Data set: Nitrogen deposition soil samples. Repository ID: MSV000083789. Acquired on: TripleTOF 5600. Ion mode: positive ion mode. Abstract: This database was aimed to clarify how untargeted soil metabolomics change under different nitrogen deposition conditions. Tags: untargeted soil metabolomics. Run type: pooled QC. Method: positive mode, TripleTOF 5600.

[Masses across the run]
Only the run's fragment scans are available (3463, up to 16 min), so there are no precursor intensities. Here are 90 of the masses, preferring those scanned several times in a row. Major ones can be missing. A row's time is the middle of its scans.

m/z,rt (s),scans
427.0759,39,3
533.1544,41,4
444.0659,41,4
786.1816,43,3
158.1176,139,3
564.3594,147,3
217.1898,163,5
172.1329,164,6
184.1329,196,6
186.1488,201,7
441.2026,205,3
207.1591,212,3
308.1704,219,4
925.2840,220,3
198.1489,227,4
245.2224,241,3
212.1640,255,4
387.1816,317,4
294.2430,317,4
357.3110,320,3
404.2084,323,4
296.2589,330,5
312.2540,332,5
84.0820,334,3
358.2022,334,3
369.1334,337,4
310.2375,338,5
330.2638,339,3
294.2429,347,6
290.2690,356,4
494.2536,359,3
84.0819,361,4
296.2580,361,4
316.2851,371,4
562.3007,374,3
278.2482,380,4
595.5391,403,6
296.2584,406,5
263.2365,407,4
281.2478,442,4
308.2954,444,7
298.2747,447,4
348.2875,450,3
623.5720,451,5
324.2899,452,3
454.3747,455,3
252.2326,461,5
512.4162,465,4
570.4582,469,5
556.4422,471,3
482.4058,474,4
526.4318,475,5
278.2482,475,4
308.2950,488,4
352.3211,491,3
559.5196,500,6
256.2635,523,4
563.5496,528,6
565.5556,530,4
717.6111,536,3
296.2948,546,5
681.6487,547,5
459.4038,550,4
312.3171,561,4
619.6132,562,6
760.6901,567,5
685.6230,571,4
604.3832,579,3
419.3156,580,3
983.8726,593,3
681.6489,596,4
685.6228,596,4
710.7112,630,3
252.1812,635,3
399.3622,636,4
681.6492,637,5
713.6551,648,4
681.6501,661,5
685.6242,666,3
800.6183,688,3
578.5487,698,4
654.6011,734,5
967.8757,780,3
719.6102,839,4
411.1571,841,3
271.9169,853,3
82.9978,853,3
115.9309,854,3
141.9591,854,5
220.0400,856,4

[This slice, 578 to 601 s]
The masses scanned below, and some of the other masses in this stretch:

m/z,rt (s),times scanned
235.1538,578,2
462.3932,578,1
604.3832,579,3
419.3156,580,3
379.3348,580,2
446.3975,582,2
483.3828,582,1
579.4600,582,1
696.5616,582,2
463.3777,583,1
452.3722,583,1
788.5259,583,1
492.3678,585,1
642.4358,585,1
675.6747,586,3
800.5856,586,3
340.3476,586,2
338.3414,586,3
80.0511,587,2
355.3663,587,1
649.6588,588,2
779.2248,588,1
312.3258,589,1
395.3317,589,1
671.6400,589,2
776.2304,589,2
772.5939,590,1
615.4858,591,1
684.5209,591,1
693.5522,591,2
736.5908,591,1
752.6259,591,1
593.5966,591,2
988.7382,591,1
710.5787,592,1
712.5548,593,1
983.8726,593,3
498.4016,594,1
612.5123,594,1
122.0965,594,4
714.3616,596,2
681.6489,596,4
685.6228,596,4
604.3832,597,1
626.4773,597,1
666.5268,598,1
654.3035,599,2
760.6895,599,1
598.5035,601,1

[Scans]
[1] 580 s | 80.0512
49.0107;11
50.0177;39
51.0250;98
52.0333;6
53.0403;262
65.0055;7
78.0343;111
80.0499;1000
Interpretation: Ion formula C5H6N+; adduct and structure open.

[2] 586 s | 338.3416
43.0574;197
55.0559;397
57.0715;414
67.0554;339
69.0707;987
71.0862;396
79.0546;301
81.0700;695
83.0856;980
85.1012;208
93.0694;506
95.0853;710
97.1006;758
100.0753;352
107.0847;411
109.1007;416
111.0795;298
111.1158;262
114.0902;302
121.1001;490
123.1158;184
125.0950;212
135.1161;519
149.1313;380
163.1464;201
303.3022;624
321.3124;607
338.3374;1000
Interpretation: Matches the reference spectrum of FA 22:1 amide: C22H43NO, ion [M+H]+. Double-bond position and branching are not determined. (fatty acid amide).
Peak assignments:
m/z 67.0554 C5H7+
m/z 69.0707 C5H9+
m/z 71.0862 C5H11+
m/z 79.0546 C6H7+
m/z 81.0700 C6H9+
m/z 83.0856 C6H11+
m/z 85.1012 C6H13+
m/z 93.0694 C7H9+
m/z 95.0853 C7H11+
m/z 97.1006 C7H13+
m/z 100.0753 C5H10NO+
m/z 107.0847 C8H11+
m/z 109.1007 C8H13+
m/z 111.0795 C7H11O+
m/z 111.1158 C8H15+
m/z 114.0902 C6H12NO+
m/z 121.1001 C9H13+
m/z 123.1158 C9H15+
m/z 125.0950 C8H13O+
m/z 135.1161 C10H15+
m/z 149.1313 C11H17+

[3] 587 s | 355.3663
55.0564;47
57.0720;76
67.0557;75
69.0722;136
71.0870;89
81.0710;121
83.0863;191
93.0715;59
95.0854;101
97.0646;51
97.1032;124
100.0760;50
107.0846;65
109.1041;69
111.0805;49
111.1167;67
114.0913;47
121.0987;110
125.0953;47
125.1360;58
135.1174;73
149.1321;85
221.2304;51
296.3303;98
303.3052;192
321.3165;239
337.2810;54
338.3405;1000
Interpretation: Comes out with scan 2, and together they fit one molecule, C22H43NO, as [M+H]+ there and [M+NH4]+ here. The ion is then C22H47N2O+.
Peak assignments:
m/z 81.0710 C6H9+
m/z 83.0863 C6H11+
m/z 95.0854 C7H11+
m/z 97.0646 C6H9O+
m/z 100.0760 C5H10NO+
m/z 107.0846 C8H11+
m/z 111.0805 C7H11O+
m/z 111.1167 C8H15+
m/z 114.0913 C6H12NO+
m/z 125.0953 C8H13O+
m/z 135.1174 C10H15+
m/z 149.1321 C11H17+
m/z 296.3303 C20H42N+ (loss of C2H5NO)
m/z 338.3405 C22H44NO+ (loss of NH3)

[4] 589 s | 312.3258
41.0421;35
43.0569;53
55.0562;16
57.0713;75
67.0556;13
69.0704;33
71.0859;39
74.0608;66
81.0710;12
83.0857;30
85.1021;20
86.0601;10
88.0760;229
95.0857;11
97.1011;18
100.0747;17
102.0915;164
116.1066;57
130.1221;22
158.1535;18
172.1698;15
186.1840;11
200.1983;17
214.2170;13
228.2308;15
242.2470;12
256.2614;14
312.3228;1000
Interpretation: Low-mass fragments fit 97.1011 C7H13+, 88.0760 C4H10NO+, 85.1021 C6H13+, 83.0857 C6H11+, 81.0710 C6H9+, 74.0608 C3H8NO+, 71.0859 C5H11+, 69.0704 C5H9+, 67.0556 C5H7+.

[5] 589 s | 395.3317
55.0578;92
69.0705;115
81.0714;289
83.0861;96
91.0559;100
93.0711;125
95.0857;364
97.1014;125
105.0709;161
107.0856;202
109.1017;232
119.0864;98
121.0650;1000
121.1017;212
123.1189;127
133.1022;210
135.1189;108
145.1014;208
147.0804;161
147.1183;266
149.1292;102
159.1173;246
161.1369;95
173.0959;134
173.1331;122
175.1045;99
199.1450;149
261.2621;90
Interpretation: Ion formula C28H43O+; adduct and structure open. A better scan would help confirm this.
Ranked candidates for C28H42O [M+H]+:
24-methylenecholesta-1,4-dien-3-one, C=C(CCC(C)C1CCC2C3CCC4=CC(=O)C=CC4(C)C3CCC12C)C(C)C 0.15
not listed 0.85
Peak assignments:
m/z 69.0705 C5H9+
m/z 83.0861 C6H11+
m/z 93.0711 C7H9+
m/z 95.0857 C7H11+
m/z 97.1014 C7H13+
m/z 105.0709 C8H9+
m/z 107.0856 C8H11+
m/z 109.1017 C8H13+
m/z 119.0864 C9H11+
m/z 121.0650 C8H9O+
m/z 121.1017 C9H13+
m/z 133.1022 C10H13+
m/z 145.1014 C11H13+
m/z 147.0804 C10H11O+
m/z 147.1183 C11H15+
m/z 159.1173 C12H15+
m/z 173.0959 C12H13O+
m/z 173.1331 C13H17+

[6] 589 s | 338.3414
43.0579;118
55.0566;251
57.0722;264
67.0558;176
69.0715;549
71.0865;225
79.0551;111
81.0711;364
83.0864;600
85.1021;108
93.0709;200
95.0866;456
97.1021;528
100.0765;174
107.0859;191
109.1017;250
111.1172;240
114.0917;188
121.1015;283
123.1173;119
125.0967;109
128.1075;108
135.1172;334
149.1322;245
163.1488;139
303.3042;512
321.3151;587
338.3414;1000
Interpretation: Ion formula C22H44NO+; adduct and structure open. Class: Fatty Acyls.
Peak assignments:
m/z 71.0865 C5H11+
m/z 79.0551 C6H7+
m/z 81.0711 C6H9+
m/z 83.0864 C6H11+
m/z 85.1021 C6H13+
m/z 93.0709 C7H9+
m/z 95.0866 C7H11+
m/z 97.1021 C7H13+
m/z 100.0765 C5H10NO+
m/z 107.0859 C8H11+
m/z 109.1017 C8H13+
m/z 111.1172 C8H15+
m/z 114.0917 C6H12NO+
m/z 121.1015 C9H13+
m/z 123.1173 C9H15+
m/z 125.0967 C8H13O+
m/z 128.1075 C7H14NO+
m/z 135.1172 C10H15+
m/z 149.1322 C11H17+
m/z 163.1488 C12H19+
m/z 303.3042 C22H39+ (loss of H2O + NH3)
m/z 321.3151 C22H41O+ (loss of NH3)
m/z 338.3414 C22H44NO+ precursor

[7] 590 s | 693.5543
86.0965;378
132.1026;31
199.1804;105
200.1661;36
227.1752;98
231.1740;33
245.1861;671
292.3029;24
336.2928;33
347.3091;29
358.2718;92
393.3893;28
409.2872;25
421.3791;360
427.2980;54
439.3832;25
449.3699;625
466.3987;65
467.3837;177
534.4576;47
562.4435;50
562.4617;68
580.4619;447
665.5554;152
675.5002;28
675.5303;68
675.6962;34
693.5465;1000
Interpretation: Low-mass fragments fit 86.0965 C5H12N+. Commonly read as 86.0965 (leucine or isoleucine immonium), though other structures fit. Candidate ion formulas, none certain: C37H78N2O7P+ 0.12.

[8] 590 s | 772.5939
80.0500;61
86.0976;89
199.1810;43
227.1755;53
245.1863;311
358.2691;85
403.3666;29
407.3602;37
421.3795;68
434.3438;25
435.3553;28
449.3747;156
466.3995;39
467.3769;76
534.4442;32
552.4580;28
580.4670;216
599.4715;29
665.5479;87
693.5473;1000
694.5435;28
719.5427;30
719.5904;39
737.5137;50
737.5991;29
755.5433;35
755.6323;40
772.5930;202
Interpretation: Low-mass fragments fit 86.0976 C5H12N+, 80.0500 C5H6N+.

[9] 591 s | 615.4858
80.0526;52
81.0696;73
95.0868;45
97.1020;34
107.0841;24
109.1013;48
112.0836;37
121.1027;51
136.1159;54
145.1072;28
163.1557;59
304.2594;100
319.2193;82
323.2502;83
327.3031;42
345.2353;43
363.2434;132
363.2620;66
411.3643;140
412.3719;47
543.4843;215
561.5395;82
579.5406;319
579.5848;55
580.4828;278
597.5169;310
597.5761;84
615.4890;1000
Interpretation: Low-mass fragments fit 163.1557 C6H19N4O+, 145.1072 C5H13N4O+, 109.1013 C8H13+, 97.1020 C7H13+, 95.0868 C7H11+.

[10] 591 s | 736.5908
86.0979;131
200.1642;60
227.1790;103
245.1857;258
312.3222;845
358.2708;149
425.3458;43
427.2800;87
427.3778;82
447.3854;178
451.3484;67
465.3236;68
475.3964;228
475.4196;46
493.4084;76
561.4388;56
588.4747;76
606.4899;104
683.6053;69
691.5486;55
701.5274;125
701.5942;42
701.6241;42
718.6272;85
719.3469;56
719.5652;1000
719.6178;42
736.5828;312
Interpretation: Neutral losses: NH3 to 719.5652. Low-mass fragments fit 86.0979 C5H12N+.

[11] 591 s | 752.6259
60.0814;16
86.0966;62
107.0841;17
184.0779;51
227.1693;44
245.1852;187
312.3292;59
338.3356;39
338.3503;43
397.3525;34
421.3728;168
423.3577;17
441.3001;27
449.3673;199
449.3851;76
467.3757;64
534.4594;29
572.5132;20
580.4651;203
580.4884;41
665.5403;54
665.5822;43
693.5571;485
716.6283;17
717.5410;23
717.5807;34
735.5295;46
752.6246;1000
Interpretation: Neutral losses: C3H9N to 693.5571. Low-mass fragments fit 86.0966 C5H12N+.

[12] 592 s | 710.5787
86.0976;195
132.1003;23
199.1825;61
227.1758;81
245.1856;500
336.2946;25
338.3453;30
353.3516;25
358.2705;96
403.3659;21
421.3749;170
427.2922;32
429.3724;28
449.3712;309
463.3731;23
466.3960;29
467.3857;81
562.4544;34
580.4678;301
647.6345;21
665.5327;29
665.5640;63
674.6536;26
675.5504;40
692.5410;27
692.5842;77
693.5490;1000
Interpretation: Ion formula probably C39H76N5O6+.
Peak assignments:
m/z 86.0976 C5H12N+
m/z 227.1758 C12H23N2O2+
m/z 245.1856 C12H25N2O3+
m/z 358.2705 C18H36N3O4+
m/z 421.3749 C21H49N4O4+
m/z 467.3857 C27H51N2O4+
m/z 580.4678 C33H62N3O5+
m/z 693.5490 C39H73N4O6+ (loss of NH3)

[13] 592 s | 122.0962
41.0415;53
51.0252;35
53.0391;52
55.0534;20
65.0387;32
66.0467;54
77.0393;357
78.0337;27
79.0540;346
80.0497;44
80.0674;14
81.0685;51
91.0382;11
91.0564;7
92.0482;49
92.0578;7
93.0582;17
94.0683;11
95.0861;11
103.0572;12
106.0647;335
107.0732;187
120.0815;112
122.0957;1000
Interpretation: Ion C8H12N+, likely [M+H]+ of C8H11N; structure open. Class: Pyridines and derivatives.
Ranked candidates for C8H11N [M+H]+:
2,4,6-Trimethylpyridine, Cc1cc(C)nc(C)c1 0.28
2,3,6-trimethylpyridine, Cc1ccc(C)c(C)n1 0.06
2,3,5-Trimethylpyridine, Cc1cnc(C)c(C)c1 0.04
not listed 0.62
Peak assignments:
m/z 53.0391 C4H5+ (loss of C4H7N)
m/z 55.0534 C4H7+ (loss of C4H5N)
m/z 65.0387 C5H5+ (loss of C3H7N)
m/z 77.0393 C6H5+ (loss of C2H7N)
m/z 78.0337 C5H4N+ (loss of C3H8)
m/z 79.0540 C6H7+ (loss of C2H5N)
m/z 80.0497 C5H6N+ (loss of C3H6)
m/z 92.0482 C6H6N+ (loss of C2H6)
m/z 106.0647 C7H8N+ (loss of CH4)
m/z 122.0957 C8H12N+ precursor

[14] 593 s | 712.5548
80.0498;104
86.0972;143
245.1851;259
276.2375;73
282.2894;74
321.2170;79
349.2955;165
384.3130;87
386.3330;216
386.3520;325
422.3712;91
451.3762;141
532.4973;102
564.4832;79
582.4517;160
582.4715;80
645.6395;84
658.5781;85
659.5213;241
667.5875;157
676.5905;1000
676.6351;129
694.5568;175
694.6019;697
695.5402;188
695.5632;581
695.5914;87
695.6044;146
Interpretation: Low-mass fragments fit 86.0972 C5H12N+, 80.0498 C5H6N+.

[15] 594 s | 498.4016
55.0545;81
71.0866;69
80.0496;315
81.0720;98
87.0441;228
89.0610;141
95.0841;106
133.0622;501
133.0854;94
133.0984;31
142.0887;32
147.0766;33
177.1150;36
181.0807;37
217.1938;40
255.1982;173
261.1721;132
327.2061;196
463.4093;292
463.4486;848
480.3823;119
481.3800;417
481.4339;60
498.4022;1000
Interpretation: Ion formula probably C25H56NO8+. The call may need more than this one scan.

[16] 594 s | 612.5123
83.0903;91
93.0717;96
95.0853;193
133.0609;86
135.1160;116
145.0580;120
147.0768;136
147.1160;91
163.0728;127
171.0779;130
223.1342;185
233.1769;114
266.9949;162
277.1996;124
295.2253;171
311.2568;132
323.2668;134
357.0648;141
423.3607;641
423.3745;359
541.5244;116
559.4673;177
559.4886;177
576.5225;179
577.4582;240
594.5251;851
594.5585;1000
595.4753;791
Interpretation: Ion formula probably C36H68NO6+. What was isolated is the M+2 isotope of that ion.

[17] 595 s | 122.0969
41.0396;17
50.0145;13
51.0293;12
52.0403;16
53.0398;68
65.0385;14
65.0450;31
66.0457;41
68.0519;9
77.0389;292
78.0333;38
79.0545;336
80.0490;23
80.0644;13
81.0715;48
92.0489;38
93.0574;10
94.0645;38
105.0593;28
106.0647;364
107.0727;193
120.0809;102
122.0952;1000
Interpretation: Ion C8H12N+, likely [M+H]+ of C8H11N; structure open.
Ranked candidates for C8H11N [M+H]+:
2,4,6-Trimethylpyridine, Cc1cc(C)nc(C)c1 0.28
2,3,6-trimethylpyridine, Cc1ccc(C)c(C)n1 0.06
2,3,5-Trimethylpyridine, Cc1cnc(C)c(C)c1 0.04
not listed 0.62
Peak assignments:
m/z 41.0396 C3H5+ (loss of C5H7N)
m/z 53.0398 C4H5+ (loss of C4H7N)
m/z 77.0389 C6H5+ (loss of C2H7N)
m/z 78.0333 C5H4N+ (loss of C3H8)
m/z 79.0545 C6H7+ (loss of C2H5N)
m/z 80.0490 C5H6N+ (loss of C3H6)
m/z 92.0489 C6H6N+ (loss of C2H6)
m/z 94.0645 C6H8N+ (loss of C2H4)
m/z 106.0647 C7H8N+ (loss of CH4)
m/z 122.0952 C8H12N+ precursor

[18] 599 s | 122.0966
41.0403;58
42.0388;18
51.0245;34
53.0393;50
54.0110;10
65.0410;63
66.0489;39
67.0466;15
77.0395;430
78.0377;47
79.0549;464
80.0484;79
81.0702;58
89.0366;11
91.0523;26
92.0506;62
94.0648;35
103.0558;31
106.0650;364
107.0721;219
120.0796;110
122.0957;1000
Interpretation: Ion C8H12N+, likely [M+H]+ of C8H11N; structure open. Class: Pyridines and derivatives.
Ranked candidates for C8H11N [M+H]+:
2,4,6-Trimethylpyridine, Cc1cc(C)nc(C)c1 0.28
2,3,6-trimethylpyridine, Cc1ccc(C)c(C)n1 0.06
2,3,5-Trimethylpyridine, Cc1cnc(C)c(C)c1 0.04
not listed 0.62
Peak assignments:
m/z 53.0393 C4H5+ (loss of C4H7N)
m/z 77.0395 C6H5+ (loss of C2H7N)
m/z 79.0549 C6H7+ (loss of C2H5N)
m/z 80.0484 C5H6N+ (loss of C3H6)
m/z 81.0702 C6H9+ (loss of C2H3N)
m/z 92.0506 C6H6N+ (loss of C2H6)
m/z 94.0648 C6H8N+ (loss of C2H4)
m/z 106.0650 C7H8N+ (loss of CH4)
m/z 122.0957 C8H12N+ precursor

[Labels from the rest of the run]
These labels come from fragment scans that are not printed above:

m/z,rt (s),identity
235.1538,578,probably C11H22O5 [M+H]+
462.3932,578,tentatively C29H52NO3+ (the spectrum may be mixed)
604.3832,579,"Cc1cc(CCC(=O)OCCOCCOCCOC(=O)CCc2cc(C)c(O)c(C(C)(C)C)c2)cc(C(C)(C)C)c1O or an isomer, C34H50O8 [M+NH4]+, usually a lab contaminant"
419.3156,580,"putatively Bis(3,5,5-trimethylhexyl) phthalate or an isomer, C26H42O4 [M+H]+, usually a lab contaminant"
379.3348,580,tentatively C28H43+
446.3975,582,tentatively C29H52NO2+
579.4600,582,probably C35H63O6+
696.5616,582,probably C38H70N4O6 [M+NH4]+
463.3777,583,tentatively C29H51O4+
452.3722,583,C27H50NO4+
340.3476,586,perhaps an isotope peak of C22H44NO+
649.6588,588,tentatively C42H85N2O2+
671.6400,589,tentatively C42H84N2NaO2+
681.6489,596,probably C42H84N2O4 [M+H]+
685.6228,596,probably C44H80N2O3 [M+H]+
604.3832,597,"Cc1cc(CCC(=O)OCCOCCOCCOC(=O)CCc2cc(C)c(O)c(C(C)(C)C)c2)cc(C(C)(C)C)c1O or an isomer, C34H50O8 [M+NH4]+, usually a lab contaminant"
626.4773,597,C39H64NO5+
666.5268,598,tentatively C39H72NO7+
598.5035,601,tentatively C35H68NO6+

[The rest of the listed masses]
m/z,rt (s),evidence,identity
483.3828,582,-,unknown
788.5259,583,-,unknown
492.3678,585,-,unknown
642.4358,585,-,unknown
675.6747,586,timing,"probably [2M+H]+ of the molecule that gives 338.3414 (putatively FA 22:1 amide), usually a lab contaminant"
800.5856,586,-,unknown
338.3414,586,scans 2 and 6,"putatively FA 22:1 amide, C22H43NO [M+H]+, usually a lab contaminant"
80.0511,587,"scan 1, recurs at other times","probably C5H6N+ (perhaps background, or a peak's tail)"
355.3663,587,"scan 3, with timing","probably [M+NH4]+ of the molecule that gives 338.3414 (putatively FA 22:1 amide), usually a lab contaminant"
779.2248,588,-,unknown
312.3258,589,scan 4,unknown
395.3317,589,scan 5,probably C28H43O+
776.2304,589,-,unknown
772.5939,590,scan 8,unknown
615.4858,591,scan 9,unknown
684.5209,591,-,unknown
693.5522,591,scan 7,unknown
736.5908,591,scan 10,unknown
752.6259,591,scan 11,unknown
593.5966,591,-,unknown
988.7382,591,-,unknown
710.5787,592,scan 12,tentatively C39H76N5O6+
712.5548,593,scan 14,unknown
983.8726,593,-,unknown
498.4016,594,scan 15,tentatively C25H56NO8+
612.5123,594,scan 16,perhaps an isotope peak of C36H68NO6+
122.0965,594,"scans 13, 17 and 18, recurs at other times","probably C8H11N [M+H]+ (perhaps background, or a peak's tail)"
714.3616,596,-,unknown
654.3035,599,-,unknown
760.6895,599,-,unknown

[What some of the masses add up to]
- At 586 s, 3 masses probably come from one molecule, putatively FA 22:1 amide (C22H43NO), usually a lab contaminant: 338.3414 [M+H]+, 355.3663 [M+NH4]+ and 675.6747 [2M+H]+.